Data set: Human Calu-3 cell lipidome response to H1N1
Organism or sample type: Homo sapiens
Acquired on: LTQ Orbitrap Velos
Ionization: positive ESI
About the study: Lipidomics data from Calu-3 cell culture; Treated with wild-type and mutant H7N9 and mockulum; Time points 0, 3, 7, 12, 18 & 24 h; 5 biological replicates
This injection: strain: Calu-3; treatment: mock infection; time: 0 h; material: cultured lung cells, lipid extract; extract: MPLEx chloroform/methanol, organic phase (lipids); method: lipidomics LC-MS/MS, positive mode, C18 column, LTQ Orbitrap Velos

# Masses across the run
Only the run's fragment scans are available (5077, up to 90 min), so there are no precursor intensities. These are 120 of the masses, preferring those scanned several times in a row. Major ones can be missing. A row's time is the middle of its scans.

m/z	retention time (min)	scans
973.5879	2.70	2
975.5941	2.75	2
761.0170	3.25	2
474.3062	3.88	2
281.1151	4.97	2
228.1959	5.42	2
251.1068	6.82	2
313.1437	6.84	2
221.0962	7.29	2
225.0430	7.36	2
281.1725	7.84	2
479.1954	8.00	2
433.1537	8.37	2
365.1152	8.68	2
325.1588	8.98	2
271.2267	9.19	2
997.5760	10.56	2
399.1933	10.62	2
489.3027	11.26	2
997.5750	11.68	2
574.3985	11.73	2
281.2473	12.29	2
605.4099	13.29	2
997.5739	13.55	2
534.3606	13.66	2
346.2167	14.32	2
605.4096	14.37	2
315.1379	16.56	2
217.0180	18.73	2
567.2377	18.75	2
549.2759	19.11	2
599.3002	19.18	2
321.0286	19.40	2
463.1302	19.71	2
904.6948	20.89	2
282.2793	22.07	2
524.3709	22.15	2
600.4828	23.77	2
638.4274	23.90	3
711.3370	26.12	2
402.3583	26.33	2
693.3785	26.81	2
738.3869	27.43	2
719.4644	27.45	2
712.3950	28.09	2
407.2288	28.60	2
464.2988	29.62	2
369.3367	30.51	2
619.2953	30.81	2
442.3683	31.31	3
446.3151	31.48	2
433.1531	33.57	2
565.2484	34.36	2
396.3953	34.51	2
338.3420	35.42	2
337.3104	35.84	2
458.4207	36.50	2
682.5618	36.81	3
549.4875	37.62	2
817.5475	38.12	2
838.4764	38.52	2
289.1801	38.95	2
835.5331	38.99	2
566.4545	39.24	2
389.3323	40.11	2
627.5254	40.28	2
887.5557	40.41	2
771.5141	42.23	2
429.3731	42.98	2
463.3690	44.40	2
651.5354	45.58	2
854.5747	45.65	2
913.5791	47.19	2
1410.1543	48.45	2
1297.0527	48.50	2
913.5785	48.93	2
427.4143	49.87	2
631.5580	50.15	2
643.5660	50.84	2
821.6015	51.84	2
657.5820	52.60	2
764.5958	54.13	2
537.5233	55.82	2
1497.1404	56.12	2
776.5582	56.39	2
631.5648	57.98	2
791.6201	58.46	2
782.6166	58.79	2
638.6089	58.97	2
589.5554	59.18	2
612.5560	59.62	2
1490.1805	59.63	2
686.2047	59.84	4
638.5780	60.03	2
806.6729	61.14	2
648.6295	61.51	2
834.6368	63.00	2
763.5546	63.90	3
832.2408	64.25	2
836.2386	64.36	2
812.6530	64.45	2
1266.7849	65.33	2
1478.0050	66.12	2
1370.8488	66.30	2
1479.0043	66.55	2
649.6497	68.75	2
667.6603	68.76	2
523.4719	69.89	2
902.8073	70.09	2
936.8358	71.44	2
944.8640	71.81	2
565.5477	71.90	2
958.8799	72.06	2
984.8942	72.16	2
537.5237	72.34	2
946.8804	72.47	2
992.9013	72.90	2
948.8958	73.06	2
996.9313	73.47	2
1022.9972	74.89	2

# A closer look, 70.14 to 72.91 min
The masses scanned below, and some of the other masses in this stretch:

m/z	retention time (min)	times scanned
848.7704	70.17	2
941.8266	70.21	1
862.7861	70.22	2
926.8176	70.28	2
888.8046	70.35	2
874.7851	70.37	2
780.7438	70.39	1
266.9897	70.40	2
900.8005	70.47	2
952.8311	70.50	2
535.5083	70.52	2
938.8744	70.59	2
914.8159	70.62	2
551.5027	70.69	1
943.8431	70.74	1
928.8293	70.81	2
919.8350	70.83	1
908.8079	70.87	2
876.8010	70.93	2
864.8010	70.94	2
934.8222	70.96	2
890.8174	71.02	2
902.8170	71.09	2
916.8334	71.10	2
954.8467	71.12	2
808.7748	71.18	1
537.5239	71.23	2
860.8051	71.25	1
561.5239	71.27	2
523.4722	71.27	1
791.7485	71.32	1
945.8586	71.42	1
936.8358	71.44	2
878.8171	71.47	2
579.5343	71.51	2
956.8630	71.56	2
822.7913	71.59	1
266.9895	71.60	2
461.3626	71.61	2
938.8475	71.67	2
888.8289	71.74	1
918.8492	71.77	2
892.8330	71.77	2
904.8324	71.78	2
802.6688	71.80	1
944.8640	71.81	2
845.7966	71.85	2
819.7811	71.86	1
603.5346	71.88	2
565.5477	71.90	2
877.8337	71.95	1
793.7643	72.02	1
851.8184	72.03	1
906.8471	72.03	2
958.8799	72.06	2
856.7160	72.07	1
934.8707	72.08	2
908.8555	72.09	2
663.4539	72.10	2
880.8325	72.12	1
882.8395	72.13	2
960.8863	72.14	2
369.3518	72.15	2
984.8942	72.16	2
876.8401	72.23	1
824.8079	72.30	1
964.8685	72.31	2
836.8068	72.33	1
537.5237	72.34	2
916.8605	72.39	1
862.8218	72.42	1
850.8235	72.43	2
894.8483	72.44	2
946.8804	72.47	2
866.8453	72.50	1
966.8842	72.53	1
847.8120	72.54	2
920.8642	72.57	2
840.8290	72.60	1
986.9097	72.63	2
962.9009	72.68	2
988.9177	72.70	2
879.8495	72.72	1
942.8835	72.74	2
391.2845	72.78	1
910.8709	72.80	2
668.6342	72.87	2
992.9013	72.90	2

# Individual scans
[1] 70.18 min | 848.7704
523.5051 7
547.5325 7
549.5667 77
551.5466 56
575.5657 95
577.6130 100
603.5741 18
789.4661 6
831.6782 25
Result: Best ion formula, uncertain: C53H102NO6+.

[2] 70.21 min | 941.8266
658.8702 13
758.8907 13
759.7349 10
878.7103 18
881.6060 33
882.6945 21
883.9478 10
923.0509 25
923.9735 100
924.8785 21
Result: Best ion formula, uncertain: C59H109N2O6+. This ion alone may not settle the call.

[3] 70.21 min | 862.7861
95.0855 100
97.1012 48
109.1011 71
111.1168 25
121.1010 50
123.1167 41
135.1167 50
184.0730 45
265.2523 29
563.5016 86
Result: Lipid: TG 51:2 (C54H100O6, [M+NH4]+).
Peak formulas, by exact mass: 563.5016: C36H67O4+; 265.2523: C18H33O+; 135.1167: C10H15+; 123.1167: C9H15+; 121.1010: C9H13+; 111.1168: C8H15+; 109.1011: C8H13+; 97.1012: C7H13+; 95.0855: C7H11+

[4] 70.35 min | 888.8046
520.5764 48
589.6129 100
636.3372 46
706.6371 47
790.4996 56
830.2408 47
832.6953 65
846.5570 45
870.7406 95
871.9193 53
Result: Composition C56H106NO6+; not identified further. A better scan would help confirm this.

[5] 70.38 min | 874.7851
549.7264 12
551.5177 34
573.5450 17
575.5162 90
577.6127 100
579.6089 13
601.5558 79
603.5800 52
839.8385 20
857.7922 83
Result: Best ion formula, uncertain: C55H104NO6+.

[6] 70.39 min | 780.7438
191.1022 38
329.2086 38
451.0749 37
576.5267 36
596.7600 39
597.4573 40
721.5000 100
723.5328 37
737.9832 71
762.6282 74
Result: Best ion formula, uncertain: C49H98NO5+.

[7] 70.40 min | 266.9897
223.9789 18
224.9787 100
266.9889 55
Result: Likely inorganic or metal-containing ion.

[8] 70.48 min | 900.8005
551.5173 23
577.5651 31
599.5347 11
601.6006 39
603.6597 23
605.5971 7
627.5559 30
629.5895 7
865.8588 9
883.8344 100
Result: Best ion formula, uncertain: C57H106NO6+.

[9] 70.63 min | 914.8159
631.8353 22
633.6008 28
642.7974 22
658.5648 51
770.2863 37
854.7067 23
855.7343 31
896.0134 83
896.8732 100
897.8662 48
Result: Best ion formula, uncertain: C58H108NO6+.

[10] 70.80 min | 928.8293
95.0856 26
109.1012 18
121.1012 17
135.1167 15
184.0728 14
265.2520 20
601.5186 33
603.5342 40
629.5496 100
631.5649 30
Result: Level 3: TG 56:4 | C59H106O6 | [M+NH4]+.
Peak formulas, by exact mass: 631.5649: C41H75O4+; 629.5496: C41H73O4+; 603.5342: C39H71O4+; 601.5186: C39H69O4+; 265.2520: C18H33O+; 135.1167: C10H15+; 121.1012: C9H13+; 109.1012: C8H13+; 95.0856: C7H11+

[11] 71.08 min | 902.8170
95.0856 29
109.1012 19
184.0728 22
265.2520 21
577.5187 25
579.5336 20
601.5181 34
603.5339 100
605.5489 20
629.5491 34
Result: [M+NH4]+ of TG 54:3, C57H104O6 (rule-based lipid annotation).
Peak formulas, by exact mass: 629.5491: C41H73O4+; 605.5489: C39H73O4+; 603.5339: C39H71O4+; 601.5181: C39H69O4+; 579.5336: C37H71O4+; 577.5187: C37H69O4+; 265.2520: C18H33O+; 109.1012: C8H13+; 95.0856: C7H11+

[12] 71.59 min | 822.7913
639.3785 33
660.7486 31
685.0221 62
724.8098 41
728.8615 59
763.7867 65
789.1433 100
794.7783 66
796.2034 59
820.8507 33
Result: Best ion formula, uncertain: C52H104NO5+. A better scan would help confirm this.

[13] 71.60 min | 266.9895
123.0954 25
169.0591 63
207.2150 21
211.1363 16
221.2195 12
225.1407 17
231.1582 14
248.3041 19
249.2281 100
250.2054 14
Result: Likely inorganic or metal-containing ion. A better scan would help confirm this.

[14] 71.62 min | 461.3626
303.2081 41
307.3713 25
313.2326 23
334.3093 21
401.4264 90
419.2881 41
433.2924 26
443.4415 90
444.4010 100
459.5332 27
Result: Best ion formula, uncertain: C29H49O4+.

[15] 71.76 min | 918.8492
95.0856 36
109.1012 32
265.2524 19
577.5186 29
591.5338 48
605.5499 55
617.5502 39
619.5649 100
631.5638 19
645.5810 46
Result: [M+NH4]+ of TG 55:2, C58H108O6 (rule-based lipid annotation).
Peak formulas, by exact mass: 645.5810: C42H77O4+; 631.5638: C41H75O4+; 619.5649: C40H75O4+; 617.5502: C40H73O4+; 605.5499: C39H73O4+; 591.5338: C38H71O4+; 577.5186: C37H69O4+; 265.2524: C18H33O+; 109.1012: C8H13+; 95.0856: C7H11+

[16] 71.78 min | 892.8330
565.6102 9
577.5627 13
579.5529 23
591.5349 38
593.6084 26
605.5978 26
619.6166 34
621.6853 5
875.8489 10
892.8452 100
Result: Best ion formula, uncertain: C56H110NO6+.

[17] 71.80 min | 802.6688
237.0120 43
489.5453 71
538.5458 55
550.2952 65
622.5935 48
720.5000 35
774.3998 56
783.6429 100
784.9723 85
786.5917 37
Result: Composition C46H93NO7P+; not identified further. A better scan would help confirm this.

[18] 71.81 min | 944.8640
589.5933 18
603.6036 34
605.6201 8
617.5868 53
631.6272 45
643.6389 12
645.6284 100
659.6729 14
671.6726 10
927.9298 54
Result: Best ion formula, uncertain: C60H114NO6+.

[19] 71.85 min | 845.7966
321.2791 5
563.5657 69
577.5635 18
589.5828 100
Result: Best ion formula, uncertain: C55H105O5+. A better scan would help confirm this. Much of the strong signal is not assigned to this ion.

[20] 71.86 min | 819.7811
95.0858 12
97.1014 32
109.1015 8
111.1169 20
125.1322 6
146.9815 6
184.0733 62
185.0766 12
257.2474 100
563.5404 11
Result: Fragments with one fitting formula: 125.1322 C9H17+, 111.1169 C8H15+, 109.1015 C8H13+, 97.1014 C7H13+, 95.0858 C7H11+.

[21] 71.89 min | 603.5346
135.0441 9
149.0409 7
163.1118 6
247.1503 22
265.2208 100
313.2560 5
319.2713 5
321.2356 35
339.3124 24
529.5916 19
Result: Best ion formula, uncertain: C39H71O4+.

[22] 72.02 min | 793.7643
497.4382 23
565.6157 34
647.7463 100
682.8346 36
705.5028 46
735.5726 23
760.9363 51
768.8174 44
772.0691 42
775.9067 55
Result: Best ion formula, uncertain: C51H101O5+. This ion alone may not settle the call.

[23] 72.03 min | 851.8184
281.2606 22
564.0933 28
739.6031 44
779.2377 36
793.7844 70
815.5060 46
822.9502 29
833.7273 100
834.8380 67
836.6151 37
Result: Best ion formula, uncertain: C53H107N2O5+. This ion alone may not settle the call.

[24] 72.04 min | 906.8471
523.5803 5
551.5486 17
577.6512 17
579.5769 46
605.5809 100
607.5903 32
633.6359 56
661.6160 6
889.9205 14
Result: Composition C57H112NO6+; not identified further. A better scan would help confirm this.

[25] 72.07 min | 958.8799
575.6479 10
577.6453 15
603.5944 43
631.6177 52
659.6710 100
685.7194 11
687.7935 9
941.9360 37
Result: Composition C61H116NO6+; not identified further. Class: Glycerolipids. A better scan would help confirm this.
Peak formulas, by exact mass: 685.7194: C48H93O+; 659.6710: C45H87O2+; 575.6479: C41H83+

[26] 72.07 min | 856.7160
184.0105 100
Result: Best ion formula, uncertain: C50H99NO7P+. A better scan would help confirm this. Much of the strong signal is not assigned to this ion.

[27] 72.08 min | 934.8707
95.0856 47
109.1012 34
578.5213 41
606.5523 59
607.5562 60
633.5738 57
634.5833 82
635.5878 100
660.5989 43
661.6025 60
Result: Best ion formula, uncertain: C59H114NO6+. What was isolated is the M+2 isotope of that ion.

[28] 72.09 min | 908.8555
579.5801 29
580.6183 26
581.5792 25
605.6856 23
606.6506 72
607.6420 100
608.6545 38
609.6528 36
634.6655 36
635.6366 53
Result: Composition C57H112NO6+; not identified further. What was isolated is the M+2 isotope of that ion.

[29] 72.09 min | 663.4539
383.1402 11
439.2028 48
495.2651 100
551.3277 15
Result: [M+H]+ of C42H63O4P; probably Tris(2,4-di-tert-butylphenyl)phosphate, CC(C)(C)c1ccc(OP(=O)(Oc2ccc(C(C)(C)C)cc2C(C)(C)C)Oc2ccc(C(C)(C)C)cc2C(C)(C)C)c(C(C)(C)C)c1 or a near isomer. Class: Organic phosphoric acids and derivatives.
Structure candidates for C42H63O4P [M+H]+, most likely first: 0.43 Tris(2,4-di-tert-butylphenyl)phosphate, CC(C)(C)c1ccc(OP(=O)(Oc2ccc(C(C)(C)C)cc2C(C)(C)C)Oc2ccc(C(C)(C)C)cc2C(C)(C)C)c(C(C)(C)C)c1; 0.03 tris(3,5-ditert-butylphenyl) phosphate, CC(C)(C)c1cc(OP(=O)(Oc2cc(C(C)(C)C)cc(C(C)(C)C)c2)Oc2cc(C(C)(C)C)cc(C(C)(C)C)c2)cc(C(C)(C)C)c1; 0.54 other
Peak formulas, by exact mass: 551.3277: C34H48O4P+; 495.2651: C30H40O4P+; 439.2028: C26H32O4P+; 383.1402: C22H24O4P+

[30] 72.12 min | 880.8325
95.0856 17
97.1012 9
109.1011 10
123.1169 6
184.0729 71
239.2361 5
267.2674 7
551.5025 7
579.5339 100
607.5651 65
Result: [M+NH4]+ of TG 52:0, C55H106O6 (rule-based lipid annotation).
Peak formulas, by exact mass: 607.5651: C39H75O4+; 579.5339: C37H71O4+; 551.5025: C35H67O4+; 267.2674: C18H35O+; 239.2361: C16H31O+; 123.1169: C9H15+; 109.1011: C8H13+; 97.1012: C7H13+; 95.0856: C7H11+

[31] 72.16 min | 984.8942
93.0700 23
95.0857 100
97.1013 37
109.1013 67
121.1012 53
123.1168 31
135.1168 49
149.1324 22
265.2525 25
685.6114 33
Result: Level 3: TG 60:4 | C63H114O6 | [M+NH4]+.
Peak formulas, by exact mass: 685.6114: C45H81O4+; 265.2525: C18H33O+; 149.1324: C11H17+; 135.1168: C10H15+; 123.1168: C9H15+; 121.1012: C9H13+; 109.1013: C8H13+; 97.1013: C7H13+; 95.0857: C7H11+; 93.0700: C7H9+

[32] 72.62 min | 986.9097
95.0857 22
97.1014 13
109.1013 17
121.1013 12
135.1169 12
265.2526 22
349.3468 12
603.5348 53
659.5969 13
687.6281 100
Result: Lipid: TG 60:3 (C63H116O6, [M+NH4]+).
Peak formulas, by exact mass: 687.6281: C45H83O4+; 659.5969: C43H79O4+; 603.5348: C39H71O4+; 349.3468: C24H45O+; 265.2526: C18H33O+; 135.1169: C10H15+; 121.1013: C9H13+; 109.1013: C8H13+; 97.1014: C7H13+; 95.0857: C7H11+

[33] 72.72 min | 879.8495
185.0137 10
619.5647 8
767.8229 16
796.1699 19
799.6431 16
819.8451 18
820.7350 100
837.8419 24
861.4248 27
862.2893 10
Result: Best ion formula, uncertain: C55H111N2O5+. This ion alone may not settle the call.

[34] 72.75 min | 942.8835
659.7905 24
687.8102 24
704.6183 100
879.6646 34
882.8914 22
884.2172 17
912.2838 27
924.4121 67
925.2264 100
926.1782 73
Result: Best ion formula, uncertain: C61H116NO5+. A better scan would help confirm this.

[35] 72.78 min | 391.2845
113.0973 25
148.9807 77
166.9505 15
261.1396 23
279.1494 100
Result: Composition C24H39O4+; not identified further. A better scan would help confirm this. Much of the strong signal is not assigned to this ion.

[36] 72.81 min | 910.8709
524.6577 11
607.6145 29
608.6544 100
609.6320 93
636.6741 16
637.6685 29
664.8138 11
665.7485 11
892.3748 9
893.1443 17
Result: Best ion formula, uncertain: C57H114NO6+. What was isolated is the M+2 isotope of that ion.

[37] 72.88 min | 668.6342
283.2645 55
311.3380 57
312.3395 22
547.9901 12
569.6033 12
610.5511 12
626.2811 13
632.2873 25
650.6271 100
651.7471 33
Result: Best ion formula, uncertain: C45H82NO2+. A better scan would help confirm this.

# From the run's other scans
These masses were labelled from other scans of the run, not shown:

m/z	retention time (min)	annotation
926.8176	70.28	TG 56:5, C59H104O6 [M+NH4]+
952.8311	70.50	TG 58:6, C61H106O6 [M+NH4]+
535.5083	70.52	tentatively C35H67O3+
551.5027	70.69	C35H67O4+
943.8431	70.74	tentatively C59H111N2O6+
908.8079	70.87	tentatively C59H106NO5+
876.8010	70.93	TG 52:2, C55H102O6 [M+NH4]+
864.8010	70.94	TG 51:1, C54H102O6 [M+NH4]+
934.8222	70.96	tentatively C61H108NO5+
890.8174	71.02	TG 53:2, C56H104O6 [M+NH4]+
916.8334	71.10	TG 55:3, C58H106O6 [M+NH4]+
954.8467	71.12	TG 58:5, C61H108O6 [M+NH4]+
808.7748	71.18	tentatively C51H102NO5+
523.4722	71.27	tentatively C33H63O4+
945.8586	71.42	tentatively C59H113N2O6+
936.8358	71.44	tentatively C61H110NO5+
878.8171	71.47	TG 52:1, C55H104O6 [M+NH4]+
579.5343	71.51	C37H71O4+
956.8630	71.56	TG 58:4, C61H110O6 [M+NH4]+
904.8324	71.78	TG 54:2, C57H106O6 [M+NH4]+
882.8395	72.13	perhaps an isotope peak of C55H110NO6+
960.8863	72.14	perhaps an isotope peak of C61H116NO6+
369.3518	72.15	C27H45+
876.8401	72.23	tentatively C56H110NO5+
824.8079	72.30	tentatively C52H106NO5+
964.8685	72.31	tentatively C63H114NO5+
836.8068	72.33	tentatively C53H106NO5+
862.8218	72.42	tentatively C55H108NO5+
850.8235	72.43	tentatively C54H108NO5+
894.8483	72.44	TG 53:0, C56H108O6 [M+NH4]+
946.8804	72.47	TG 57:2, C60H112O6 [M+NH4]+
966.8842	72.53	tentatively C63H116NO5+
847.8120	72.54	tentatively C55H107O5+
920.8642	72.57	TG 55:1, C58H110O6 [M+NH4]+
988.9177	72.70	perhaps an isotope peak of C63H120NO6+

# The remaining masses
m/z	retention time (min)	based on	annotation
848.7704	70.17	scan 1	tentatively C53H102NO6+
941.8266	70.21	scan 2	tentatively C59H109N2O6+
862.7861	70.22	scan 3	TG 51:2, C54H100O6 [M+NH4]+
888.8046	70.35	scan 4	probably C56H106NO6+
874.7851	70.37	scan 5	tentatively C55H104NO6+
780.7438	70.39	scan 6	tentatively C49H98NO5+
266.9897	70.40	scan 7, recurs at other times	probably an inorganic or metal-containing ion (perhaps background, or a peak's tail)
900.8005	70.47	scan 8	tentatively C57H106NO6+
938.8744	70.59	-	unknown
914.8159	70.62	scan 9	tentatively C58H108NO6+
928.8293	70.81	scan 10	TG 56:4, C59H106O6 [M+NH4]+
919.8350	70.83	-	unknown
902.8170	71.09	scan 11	TG 54:3, C57H104O6 [M+NH4]+
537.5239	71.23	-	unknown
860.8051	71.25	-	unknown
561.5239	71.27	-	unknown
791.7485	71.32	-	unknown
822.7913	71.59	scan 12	tentatively C52H104NO5+
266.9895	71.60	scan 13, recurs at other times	probably an inorganic or metal-containing ion (perhaps background, or a peak's tail)
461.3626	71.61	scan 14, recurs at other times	tentatively C29H49O4+ (perhaps background, or a peak's tail)
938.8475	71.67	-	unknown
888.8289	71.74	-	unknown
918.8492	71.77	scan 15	TG 55:2, C58H108O6 [M+NH4]+
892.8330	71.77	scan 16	tentatively C56H110NO6+
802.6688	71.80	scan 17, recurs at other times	probably C46H93NO7P+ (perhaps background, or a peak's tail)
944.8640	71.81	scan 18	tentatively C60H114NO6+
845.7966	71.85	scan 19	tentatively C55H105O5+ (the spectrum may be mixed)
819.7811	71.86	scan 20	unknown
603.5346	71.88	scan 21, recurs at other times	tentatively C39H71O4+ (perhaps background, or a peak's tail)
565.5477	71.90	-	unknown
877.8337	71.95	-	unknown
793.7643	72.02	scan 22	tentatively C51H101O5+
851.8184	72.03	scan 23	tentatively C53H107N2O5+
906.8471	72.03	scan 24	probably C57H112NO6+
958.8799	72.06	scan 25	probably C61H116NO6+
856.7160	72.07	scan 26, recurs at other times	tentatively C50H99NO7P+ (the spectrum may be mixed) (perhaps background, or a peak's tail)
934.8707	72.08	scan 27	perhaps an isotope peak of C59H114NO6+
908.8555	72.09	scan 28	perhaps an isotope peak of C57H112NO6+
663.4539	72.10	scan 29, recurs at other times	likely Tris(2,4-di-tert-butylphenyl)phosphate or an isomer, C42H63O4P [M+H]+, usually a lab contaminant (perhaps background, or a peak's tail)
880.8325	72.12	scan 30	TG 52:0, C55H106O6 [M+NH4]+
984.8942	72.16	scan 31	TG 60:4, C63H114O6 [M+NH4]+
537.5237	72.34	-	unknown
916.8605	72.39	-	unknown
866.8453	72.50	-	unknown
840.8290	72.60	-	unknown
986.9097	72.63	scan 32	TG 60:3, C63H116O6 [M+NH4]+
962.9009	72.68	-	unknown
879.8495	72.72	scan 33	tentatively C55H111N2O5+
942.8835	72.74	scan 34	tentatively C61H116NO5+
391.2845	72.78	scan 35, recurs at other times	probably C24H39O4+ (the spectrum may be mixed) (perhaps background, or a peak's tail)
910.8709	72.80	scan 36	perhaps an isotope peak of C57H114NO6+
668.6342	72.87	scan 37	tentatively C45H82NO2+
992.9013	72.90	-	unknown